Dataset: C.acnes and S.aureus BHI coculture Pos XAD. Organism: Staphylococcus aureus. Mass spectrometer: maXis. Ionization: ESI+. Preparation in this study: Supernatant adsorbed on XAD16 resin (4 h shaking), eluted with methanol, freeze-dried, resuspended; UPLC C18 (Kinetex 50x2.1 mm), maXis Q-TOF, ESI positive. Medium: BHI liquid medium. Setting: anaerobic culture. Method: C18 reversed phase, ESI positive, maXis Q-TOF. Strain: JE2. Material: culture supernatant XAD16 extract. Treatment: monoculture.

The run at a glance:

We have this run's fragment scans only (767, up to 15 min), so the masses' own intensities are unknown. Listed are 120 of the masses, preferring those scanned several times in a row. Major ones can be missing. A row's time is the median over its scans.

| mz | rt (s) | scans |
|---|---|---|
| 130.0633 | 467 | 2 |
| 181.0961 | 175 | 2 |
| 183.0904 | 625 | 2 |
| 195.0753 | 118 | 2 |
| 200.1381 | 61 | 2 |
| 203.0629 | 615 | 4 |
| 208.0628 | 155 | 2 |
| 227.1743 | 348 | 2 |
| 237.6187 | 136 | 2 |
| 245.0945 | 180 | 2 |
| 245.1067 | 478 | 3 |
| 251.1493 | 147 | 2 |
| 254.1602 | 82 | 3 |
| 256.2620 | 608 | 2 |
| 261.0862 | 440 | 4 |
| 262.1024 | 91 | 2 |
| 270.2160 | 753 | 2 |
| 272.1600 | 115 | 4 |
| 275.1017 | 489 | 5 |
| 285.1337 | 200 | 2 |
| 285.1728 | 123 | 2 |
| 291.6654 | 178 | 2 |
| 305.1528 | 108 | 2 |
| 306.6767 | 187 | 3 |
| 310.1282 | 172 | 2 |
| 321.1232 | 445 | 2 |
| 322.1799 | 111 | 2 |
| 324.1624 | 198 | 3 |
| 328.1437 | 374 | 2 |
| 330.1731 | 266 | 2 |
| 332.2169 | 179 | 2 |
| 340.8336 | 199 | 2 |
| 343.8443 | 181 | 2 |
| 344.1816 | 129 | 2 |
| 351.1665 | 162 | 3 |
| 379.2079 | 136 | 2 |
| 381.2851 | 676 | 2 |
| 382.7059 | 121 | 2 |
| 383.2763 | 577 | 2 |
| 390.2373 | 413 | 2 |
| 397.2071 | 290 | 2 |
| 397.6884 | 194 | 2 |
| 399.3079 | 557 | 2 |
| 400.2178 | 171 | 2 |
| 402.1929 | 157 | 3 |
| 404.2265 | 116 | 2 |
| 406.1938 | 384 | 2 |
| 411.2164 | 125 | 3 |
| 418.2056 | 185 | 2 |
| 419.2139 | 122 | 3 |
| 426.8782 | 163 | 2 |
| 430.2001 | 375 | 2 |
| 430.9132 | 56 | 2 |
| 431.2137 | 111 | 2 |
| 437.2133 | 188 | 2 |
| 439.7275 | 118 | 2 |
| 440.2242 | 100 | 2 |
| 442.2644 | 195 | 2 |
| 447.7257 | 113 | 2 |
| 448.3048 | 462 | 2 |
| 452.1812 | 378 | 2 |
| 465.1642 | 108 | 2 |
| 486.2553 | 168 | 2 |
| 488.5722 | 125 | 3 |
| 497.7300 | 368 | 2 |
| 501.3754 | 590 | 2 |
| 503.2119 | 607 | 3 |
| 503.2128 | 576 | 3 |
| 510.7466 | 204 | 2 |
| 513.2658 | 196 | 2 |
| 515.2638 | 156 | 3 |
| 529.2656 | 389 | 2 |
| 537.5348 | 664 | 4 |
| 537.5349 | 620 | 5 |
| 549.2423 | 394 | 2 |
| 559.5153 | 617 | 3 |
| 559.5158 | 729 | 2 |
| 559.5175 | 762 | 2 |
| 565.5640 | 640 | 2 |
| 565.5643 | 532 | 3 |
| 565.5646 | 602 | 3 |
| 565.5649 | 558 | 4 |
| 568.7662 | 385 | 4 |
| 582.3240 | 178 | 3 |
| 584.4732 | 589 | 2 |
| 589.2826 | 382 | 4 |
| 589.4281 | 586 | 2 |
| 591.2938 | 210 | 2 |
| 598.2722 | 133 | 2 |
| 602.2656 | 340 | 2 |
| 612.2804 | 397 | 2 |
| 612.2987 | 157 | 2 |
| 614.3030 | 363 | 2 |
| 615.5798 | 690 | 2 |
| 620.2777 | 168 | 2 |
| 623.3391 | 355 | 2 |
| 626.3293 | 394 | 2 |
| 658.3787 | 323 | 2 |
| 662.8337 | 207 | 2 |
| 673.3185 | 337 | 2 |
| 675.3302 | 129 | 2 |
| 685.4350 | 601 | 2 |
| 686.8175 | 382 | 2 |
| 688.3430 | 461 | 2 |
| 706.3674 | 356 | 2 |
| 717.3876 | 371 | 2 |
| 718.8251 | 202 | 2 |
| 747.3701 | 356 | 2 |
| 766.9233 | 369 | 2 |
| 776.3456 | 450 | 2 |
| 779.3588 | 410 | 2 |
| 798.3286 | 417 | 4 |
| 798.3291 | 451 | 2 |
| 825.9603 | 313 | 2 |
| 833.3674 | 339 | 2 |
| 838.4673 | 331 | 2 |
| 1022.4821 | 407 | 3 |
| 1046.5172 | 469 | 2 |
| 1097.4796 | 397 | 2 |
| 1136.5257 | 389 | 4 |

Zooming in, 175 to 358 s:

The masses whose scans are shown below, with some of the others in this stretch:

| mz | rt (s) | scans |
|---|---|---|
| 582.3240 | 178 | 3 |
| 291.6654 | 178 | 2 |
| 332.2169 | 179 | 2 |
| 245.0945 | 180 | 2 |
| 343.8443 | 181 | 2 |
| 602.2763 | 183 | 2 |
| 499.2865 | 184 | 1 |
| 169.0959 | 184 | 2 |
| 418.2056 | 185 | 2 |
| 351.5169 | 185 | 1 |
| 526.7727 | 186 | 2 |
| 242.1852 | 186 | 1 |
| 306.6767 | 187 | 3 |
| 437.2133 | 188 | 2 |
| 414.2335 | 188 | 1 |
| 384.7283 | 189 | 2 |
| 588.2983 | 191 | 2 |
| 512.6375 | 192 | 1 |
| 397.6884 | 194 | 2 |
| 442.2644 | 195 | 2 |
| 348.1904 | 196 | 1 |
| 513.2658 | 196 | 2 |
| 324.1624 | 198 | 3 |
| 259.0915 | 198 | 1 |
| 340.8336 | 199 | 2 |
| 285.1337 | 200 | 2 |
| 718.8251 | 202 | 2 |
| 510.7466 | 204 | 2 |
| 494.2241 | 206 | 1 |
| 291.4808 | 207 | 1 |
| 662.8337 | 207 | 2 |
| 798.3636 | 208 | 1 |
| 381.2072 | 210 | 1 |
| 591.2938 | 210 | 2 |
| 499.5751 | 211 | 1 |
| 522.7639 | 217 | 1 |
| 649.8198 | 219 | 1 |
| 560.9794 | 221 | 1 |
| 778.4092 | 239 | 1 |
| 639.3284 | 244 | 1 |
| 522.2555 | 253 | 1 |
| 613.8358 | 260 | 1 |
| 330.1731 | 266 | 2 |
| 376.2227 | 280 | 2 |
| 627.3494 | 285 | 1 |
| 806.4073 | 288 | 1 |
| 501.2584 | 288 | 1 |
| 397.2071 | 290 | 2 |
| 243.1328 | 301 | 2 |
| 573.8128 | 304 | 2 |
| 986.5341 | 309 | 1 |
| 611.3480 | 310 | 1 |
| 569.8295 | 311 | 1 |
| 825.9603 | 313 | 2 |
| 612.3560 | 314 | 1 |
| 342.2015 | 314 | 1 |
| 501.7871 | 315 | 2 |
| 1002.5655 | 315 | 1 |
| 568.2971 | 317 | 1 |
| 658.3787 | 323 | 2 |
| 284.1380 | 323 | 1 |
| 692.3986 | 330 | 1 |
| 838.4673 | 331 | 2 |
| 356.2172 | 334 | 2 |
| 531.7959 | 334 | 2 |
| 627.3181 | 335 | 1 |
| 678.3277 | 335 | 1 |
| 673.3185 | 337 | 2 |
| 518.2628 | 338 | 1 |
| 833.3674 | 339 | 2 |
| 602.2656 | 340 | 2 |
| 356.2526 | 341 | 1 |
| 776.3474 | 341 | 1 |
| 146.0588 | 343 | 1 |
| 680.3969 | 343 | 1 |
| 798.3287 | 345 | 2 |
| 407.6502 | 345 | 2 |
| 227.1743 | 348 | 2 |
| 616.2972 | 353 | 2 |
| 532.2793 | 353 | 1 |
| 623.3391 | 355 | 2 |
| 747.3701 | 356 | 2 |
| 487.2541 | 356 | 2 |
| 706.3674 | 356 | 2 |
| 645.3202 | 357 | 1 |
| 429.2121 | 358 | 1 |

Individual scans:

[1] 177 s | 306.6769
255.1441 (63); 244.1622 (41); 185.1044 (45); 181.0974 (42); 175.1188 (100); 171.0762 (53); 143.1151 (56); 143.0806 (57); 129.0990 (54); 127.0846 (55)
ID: Not annotated.

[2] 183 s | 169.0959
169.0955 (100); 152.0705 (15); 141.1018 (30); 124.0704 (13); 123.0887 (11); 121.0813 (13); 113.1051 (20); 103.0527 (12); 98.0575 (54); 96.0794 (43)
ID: Neutral losses: CO to 141.1018. The ion is C8H13N2O2+. This scan alone may not settle the call.

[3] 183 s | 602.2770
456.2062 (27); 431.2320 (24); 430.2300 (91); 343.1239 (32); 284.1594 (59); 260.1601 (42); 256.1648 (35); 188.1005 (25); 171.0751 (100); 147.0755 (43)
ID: Likely formula C24H39N7O11 ([M+H]+, ion C24H40N7O11+). Class: Carboxylic acids and derivatives.

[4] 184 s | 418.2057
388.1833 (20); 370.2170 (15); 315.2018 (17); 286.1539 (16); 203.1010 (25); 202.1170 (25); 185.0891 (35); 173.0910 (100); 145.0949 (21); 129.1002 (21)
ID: Low-mass fragments fit 173.0910 C7H13N2O3+.

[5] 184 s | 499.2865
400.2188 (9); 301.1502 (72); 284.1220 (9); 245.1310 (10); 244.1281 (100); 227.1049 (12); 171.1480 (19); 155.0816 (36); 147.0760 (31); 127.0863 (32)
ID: Peaks explained: 301.1502 C12H21N4O5+, 244.1281 C10H18N3O4+, 155.0816 C7H11N2O2+, 127.0863 C6H11N2O+. Likely formula C22H38N6O7 ([M+H]+, ion C22H39N6O7+). Class: Polypeptides.
Candidates for C22H38N6O7 [M+H]+, with the chance of each:
  CC(C)C(N)C(=O)NC(C(=O)NCC(=O)N1CCCC1C(=O)NC(CCC(N)=O)C(=O)O)C(C)C (in silico), p=0.17
  not listed, p=0.83

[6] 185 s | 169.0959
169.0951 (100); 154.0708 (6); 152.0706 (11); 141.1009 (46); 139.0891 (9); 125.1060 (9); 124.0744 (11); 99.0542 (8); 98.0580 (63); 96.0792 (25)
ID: Neutral losses: CO to 141.1009, CO2 to 125.1060, CH3NO to 124.0744. The ion is C8H13N2O2+. This scan alone may not settle the call.

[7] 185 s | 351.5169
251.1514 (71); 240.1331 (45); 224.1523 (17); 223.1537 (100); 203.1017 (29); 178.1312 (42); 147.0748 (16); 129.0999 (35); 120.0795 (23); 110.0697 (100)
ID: Low-mass fragments fit 120.0795 C8H10N+.

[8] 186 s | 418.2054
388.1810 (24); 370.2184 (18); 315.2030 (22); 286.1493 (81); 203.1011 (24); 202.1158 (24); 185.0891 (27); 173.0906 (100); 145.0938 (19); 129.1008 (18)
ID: Not annotated.

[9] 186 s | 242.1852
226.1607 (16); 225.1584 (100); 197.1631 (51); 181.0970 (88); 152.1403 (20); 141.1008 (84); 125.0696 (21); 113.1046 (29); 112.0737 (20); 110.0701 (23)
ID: Neutral losses: NH3 to 225.1584, CH3NO to 197.1631. Likely formula C12H23N3O2 ([M+H]+, ion C12H24N3O2+).
Candidates for C12H23N3O2 [M+H]+, with the chance of each:
  3-(4-aminobutyl)-6-(2-methylpropyl)piperazine-2,5-dione, CC(C)CC1NC(=O)C(CCCCN)NC1=O, p=0.25
  3-(4-aminobutyl)-6-[(2S)-butan-2-yl]piperazine-2,5-dione, CCC(C)C1NC(=O)C(CCCCN)NC1=O (in silico), p=0.06
  not listed, p=0.69

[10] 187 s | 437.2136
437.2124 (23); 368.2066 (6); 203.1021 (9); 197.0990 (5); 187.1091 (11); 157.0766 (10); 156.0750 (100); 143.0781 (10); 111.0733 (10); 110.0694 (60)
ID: Tentative composition C19H29N6O6+. This scan alone may not settle the call.

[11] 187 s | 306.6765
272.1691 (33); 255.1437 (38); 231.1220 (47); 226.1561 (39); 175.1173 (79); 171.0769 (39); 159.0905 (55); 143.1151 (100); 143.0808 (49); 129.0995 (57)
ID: No confident match or formula.

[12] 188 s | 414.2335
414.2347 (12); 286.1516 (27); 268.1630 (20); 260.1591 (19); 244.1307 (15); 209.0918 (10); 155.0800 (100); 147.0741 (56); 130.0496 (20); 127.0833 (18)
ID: Fragment formulas: 268.1630 C13H22N3O3+, 130.0496 C5H8NO3+. Tentatively CC(C)CC(NC(=O)CNC(=O)C1CCCN1)C(=O)NC(CCC(N)=O)C(=O)O or a related isomer (C18H31N5O6, [M+H]+). Class: Polypeptides.
Candidates for C18H31N5O6 [M+H]+, with the chance of each:
  CC(C)CC(NC(=O)CNC(=O)C1CCCN1)C(=O)NC(CCC(N)=O)C(=O)O, p=0.19
  CCC(C)C(NC(=O)CNC(=O)C1CCCN1)C(=O)NC(CCC(N)=O)C(=O)O (in silico), p=0.05
  not listed, p=0.76

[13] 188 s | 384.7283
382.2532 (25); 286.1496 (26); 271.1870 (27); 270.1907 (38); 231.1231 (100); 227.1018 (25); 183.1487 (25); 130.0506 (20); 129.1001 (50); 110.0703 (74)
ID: Low-mass fragments fit 110.0703 C5H8N3+.

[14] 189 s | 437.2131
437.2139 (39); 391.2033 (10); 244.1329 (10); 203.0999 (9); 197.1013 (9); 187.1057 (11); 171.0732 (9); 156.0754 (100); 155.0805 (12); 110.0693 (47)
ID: Tentative composition C19H29N6O6+. This scan alone may not settle the call.

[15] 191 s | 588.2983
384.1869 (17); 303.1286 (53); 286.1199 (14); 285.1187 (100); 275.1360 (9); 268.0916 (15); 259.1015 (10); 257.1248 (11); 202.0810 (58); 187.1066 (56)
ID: Likely formula C24H41N7O10 ([M+H]+, ion C24H42N7O10+). Class: Carboxylic acids and derivatives.

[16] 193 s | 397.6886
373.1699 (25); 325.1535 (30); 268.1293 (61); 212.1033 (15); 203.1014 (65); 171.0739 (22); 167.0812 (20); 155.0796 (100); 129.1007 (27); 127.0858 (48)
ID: Not annotated.

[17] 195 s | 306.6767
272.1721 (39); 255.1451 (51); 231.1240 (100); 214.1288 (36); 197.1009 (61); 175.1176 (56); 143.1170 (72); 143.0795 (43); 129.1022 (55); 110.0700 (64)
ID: No annotation.

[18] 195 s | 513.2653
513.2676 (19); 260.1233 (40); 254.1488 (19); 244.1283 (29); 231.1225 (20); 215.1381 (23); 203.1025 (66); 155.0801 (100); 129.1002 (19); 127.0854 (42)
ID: Unassigned.

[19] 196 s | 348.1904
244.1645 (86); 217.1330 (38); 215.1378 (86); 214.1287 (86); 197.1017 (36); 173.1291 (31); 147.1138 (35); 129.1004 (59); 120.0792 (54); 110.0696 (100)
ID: Unknown.

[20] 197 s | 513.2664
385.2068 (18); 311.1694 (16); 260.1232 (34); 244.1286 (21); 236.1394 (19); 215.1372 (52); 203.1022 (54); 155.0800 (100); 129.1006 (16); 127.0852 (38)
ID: Not annotated.

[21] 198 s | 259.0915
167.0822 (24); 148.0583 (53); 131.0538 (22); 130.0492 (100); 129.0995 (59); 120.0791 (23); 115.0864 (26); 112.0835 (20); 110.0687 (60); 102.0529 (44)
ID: Neutral losses: C5H7NO3 to 130.0492. Tentative composition C10H15N2O6+. This scan alone may not settle the call.

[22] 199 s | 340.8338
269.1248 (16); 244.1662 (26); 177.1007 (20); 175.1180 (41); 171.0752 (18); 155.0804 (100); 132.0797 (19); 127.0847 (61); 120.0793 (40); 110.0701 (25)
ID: Low-mass fragments fit 132.0797 C9H10N+, 110.0701 C5H8N3+.

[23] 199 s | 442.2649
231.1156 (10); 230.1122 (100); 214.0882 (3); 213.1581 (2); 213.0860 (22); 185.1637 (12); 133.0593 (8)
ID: Assigned ions: 230.1122 C9H16N3O4+, 213.0860 C9H13N2O4+, 185.1637 C10H21N2O+. Likely formula C20H35N5O6 ([M+H]+, ion C20H36N5O6+).
Candidates for C20H35N5O6 [M+H]+, with the chance of each:
  CCC(C)C(N)C(=O)NC(C(=O)N1CCCC1C(=O)NC(CC(N)=O)C(=O)O)C(C)C (in silico), p=0.10
  CC(C)CC(N)C(=O)NC(C(=O)N1CCCC1C(=O)NC(CC(N)=O)C(=O)O)C(C)C (in silico), p=0.07
  not listed, p=0.83

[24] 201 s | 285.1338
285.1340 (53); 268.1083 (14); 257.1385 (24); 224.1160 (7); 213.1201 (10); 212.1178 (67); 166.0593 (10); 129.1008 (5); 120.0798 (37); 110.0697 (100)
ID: Neutral losses: NH3 to 268.1083, CO to 257.1385. The ion is C15H17N4O2+.
Candidates, with the chance of each:
  CYCLO(-HIS-PHE), O=C1NC(Cc2cnc[nH]2)C(=O)NC1Cc1ccccc1 as [M+H]+, p=0.49
  Phe-his, NC(Cc1ccccc1)C(=O)NC(Cc1cnc[nH]1)C(=O)O as [M+H-H2O]+, p=0.14
  not listed, p=0.37

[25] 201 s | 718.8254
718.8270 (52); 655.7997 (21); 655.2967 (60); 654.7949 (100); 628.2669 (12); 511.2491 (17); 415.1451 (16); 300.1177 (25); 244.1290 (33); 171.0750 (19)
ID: Not annotated.

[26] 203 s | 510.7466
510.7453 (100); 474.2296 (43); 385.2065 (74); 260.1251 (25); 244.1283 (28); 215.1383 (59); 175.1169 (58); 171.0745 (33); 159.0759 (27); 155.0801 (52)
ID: Low-mass fragments fit 159.0759 C6H11N2O3+.

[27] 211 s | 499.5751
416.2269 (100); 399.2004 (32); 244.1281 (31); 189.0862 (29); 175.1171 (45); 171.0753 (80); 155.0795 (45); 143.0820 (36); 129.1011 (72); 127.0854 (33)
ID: Low-mass fragments fit 171.0753 C7H11N2O3+.

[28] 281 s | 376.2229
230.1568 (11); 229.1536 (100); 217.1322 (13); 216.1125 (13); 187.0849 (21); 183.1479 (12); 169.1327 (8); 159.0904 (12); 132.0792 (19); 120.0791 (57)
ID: Likely formula C20H29N3O4 ([M+H]+, ion C20H30N3O4+).

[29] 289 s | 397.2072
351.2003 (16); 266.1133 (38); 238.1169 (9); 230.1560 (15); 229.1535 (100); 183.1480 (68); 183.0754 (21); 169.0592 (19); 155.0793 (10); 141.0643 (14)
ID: Likely formula C18H28N4O6 ([M+H]+, ion C18H29N4O6+). Class: Polypeptides.
Candidates for C18H28N4O6 [M+H]+, with the chance of each:
  CCC(C)C(NC(=O)C1CCCN1C(=O)CNC(=O)C1CCC(=O)N1)C(=O)O (in silico), p=0.18
  CC(C)CC(NC(=O)C1CCCN1C(=O)CNC(=O)C1CCC(=O)N1)C(=O)O (in silico), p=0.05
  not listed, p=0.77

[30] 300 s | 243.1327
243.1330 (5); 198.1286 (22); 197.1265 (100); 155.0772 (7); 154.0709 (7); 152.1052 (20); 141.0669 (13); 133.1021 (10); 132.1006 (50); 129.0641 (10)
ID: Neutral losses: CH2O2 to 197.1265. Likely formula C11H18N2O4 ([M+H]+, ion C11H19N2O4+). This scan alone may not settle the call.
Candidates for C11H18N2O4 [M+H]+, with the chance of each:
  CC(C)CC1NC(=O)C(CCC(=O)O)NC1=O, p=0.12
  CC(CC1NC(=O)C(C(C)C)NC1=O)C(=O)O (in silico), p=0.04
  Pyroglutamylleucine, CC(C)CC(NC(=O)C1CCC(=O)N1)C(=O)O, p=0.03
  not listed, p=0.81

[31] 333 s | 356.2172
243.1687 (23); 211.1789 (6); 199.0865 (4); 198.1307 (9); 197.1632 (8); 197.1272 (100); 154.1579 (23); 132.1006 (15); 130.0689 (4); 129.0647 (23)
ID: Tentative composition C17H30N3O5+.

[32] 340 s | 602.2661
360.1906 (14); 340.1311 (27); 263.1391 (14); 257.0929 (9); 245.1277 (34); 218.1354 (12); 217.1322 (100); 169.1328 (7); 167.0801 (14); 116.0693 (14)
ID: Likely formula C29H39N5O7S ([M+H]+, ion C29H40N5O7S+).
Candidates for C29H39N5O7S [M+H]+, with the chance of each:
  CSCCC(NC(=O)C1CCC(=O)N1)C(=O)N1CCCC1C(=O)NC(Cc1ccccc1)C(=O)N1CCCC1C(=O)O (in silico), p=0.22
  not listed, p=0.78

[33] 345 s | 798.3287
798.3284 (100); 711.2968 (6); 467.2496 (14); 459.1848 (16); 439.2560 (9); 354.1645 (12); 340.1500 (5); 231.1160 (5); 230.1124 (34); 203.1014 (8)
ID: Likely formula C35H49N7O13 ([M+Na]+, ion C35H49N7NaO13+). Another ion of the same compound would help confirm this.

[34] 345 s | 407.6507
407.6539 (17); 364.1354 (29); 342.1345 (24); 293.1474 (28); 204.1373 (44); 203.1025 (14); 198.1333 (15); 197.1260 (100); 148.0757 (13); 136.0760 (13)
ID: Low-mass fragments fit 136.0760 C8H10NO+.

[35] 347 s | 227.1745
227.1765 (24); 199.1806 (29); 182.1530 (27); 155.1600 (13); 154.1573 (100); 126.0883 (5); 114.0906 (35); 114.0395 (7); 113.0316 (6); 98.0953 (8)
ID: Neutral losses: CO to 199.1806, CH3NO to 182.1530. Tentative composition C12H23N2O2+. The call may need more than this one scan.

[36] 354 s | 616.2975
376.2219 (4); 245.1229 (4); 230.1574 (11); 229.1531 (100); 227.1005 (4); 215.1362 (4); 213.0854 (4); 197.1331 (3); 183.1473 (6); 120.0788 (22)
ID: Likely formula C30H41N5O9 ([M+H]+, ion C30H42N5O9+).
Candidates for C30H41N5O9 [M+H]+, with the chance of each:
  CCC(C)C(NC(=O)C1CCCN1C(=O)C(Cc1ccccc1)NC(=O)C(CCC(=O)O)NC(=O)C1CCC(=O)N1)C(=O)O (in silico), p=0.07
  CC(C)CC(NC(=O)C1CCCN1C(=O)C(Cc1ccccc1)NC(=O)C(CCC(=O)O)NC(=O)C1CCC(=O)N1)C(=O)O (in silico), p=0.04
  not listed, p=0.89

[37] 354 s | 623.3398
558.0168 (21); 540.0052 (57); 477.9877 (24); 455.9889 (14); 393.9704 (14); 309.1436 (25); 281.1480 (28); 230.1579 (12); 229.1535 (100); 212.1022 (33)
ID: Tentative composition C29H47N6O9+.

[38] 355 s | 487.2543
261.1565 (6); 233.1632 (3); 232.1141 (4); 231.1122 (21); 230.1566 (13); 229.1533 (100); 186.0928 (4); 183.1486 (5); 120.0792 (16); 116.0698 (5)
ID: The ion is C25H35N4O6+.

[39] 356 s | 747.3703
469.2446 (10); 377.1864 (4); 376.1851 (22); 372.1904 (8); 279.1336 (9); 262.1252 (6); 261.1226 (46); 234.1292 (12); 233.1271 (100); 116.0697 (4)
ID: Fragments: 376.1851 C19H26N3O5+, 261.1226 C14H17N2O3+, 233.1271 C13H17N2O2+. Likely formula C39H50N6O9 ([M+H]+, ion C39H51N6O9+). Class: Polypeptides.

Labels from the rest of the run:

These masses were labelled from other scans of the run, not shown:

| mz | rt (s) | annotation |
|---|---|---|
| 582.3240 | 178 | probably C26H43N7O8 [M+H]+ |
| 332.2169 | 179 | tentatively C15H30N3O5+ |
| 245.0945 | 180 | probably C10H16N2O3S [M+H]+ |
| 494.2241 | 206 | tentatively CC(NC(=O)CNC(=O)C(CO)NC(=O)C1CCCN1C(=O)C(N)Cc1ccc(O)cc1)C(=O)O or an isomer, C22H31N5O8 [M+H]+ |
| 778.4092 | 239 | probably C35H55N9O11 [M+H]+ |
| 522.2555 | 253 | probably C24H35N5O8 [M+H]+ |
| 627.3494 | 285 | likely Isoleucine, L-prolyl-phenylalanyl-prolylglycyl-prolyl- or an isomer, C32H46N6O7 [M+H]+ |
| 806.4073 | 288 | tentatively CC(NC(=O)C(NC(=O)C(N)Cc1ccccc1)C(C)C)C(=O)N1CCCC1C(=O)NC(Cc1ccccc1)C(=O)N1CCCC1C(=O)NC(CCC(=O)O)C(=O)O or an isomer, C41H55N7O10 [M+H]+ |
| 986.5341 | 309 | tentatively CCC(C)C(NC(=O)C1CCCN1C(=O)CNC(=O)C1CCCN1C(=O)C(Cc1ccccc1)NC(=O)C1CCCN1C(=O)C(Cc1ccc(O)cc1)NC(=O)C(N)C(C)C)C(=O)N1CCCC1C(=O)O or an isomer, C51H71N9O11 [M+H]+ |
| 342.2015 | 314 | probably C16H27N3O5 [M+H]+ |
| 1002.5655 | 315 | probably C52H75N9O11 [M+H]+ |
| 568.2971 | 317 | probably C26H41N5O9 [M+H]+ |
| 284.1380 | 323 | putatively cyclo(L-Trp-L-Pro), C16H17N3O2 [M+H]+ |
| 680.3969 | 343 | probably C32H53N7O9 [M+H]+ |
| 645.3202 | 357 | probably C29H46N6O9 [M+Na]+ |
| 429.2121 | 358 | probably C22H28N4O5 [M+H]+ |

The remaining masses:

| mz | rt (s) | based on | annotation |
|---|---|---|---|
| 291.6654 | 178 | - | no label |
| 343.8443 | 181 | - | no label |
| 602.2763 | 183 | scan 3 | probably C24H39N7O11 [M+H]+ |
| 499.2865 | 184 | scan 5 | probably C22H38N6O7 [M+H]+ |
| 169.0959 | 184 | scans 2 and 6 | probably C8H13N2O2+ |
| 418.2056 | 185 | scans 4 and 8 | no label |
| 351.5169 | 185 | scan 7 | no label |
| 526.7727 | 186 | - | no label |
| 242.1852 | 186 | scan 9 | probably C12H23N3O2 [M+H]+ |
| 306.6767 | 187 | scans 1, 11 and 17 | no label |
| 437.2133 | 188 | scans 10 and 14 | tentatively C19H29N6O6+ |
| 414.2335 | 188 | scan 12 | tentatively CC(C)CC(NC(=O)CNC(=O)C1CCCN1)C(=O)NC(CCC(N)=O)C(=O)O or an isomer, C18H31N5O6 [M+H]+ |
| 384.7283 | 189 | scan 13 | no label |
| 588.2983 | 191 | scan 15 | probably C24H41N7O10 [M+H]+ |
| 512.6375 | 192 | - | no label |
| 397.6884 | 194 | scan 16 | no label |
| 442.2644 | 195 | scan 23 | probably C20H35N5O6 [M+H]+ |
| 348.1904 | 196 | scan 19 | no label |
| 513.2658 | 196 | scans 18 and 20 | no label |
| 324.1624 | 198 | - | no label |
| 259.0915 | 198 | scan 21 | tentatively C10H15N2O6+ |
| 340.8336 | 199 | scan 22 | no label |
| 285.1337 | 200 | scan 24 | C15H17N4O2+ |
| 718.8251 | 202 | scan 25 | no label |
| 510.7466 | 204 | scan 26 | no label |
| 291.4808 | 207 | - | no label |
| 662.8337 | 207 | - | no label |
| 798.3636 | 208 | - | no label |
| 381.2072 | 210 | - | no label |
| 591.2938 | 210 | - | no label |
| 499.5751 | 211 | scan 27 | no label |
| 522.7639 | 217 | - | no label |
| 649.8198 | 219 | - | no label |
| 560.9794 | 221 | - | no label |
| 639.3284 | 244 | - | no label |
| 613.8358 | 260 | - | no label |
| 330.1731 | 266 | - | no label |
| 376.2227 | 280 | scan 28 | probably C20H29N3O4 [M+H]+ |
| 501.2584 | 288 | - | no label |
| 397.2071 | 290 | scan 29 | probably C18H28N4O6 [M+H]+ |
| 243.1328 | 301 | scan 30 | probably C11H18N2O4 [M+H]+ |
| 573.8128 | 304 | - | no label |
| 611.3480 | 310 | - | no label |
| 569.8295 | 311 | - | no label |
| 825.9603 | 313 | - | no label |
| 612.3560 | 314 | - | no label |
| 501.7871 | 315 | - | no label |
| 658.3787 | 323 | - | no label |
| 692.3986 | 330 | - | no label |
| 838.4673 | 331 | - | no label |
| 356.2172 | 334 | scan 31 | tentatively C17H30N3O5+ |
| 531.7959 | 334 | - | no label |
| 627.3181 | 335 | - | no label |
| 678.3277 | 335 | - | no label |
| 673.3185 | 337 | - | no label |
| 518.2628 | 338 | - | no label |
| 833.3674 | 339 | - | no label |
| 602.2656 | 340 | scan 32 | probably C29H39N5O7S [M+H]+ |
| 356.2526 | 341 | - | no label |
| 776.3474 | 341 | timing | probably [M+H]+ of the molecule that gives 798.3287 (C35H49N7O13) |
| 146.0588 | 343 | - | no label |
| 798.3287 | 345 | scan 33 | probably C35H49N7O13 [M+Na]+ |
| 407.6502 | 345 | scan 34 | no label |
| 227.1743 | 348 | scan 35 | tentatively C12H23N2O2+ |
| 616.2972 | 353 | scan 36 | probably C30H41N5O9 [M+H]+ |
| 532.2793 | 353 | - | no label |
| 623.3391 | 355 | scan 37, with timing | probably [M+H]+ of the molecule that gives 645.3202 (C29H46N6O9) |
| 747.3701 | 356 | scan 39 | probably C39H50N6O9 [M+H]+ |
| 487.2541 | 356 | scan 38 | C25H35N4O6+ |
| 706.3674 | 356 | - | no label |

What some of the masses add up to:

- At 345 s, 2 masses probably come from one molecule, C35H49N7O13: 798.3287 [M+Na]+ and 776.3474 [M+H]+.
- At 357 s, 2 masses probably come from one molecule, C29H46N6O9: 645.3202 [M+Na]+ and 623.3391 [M+H]+.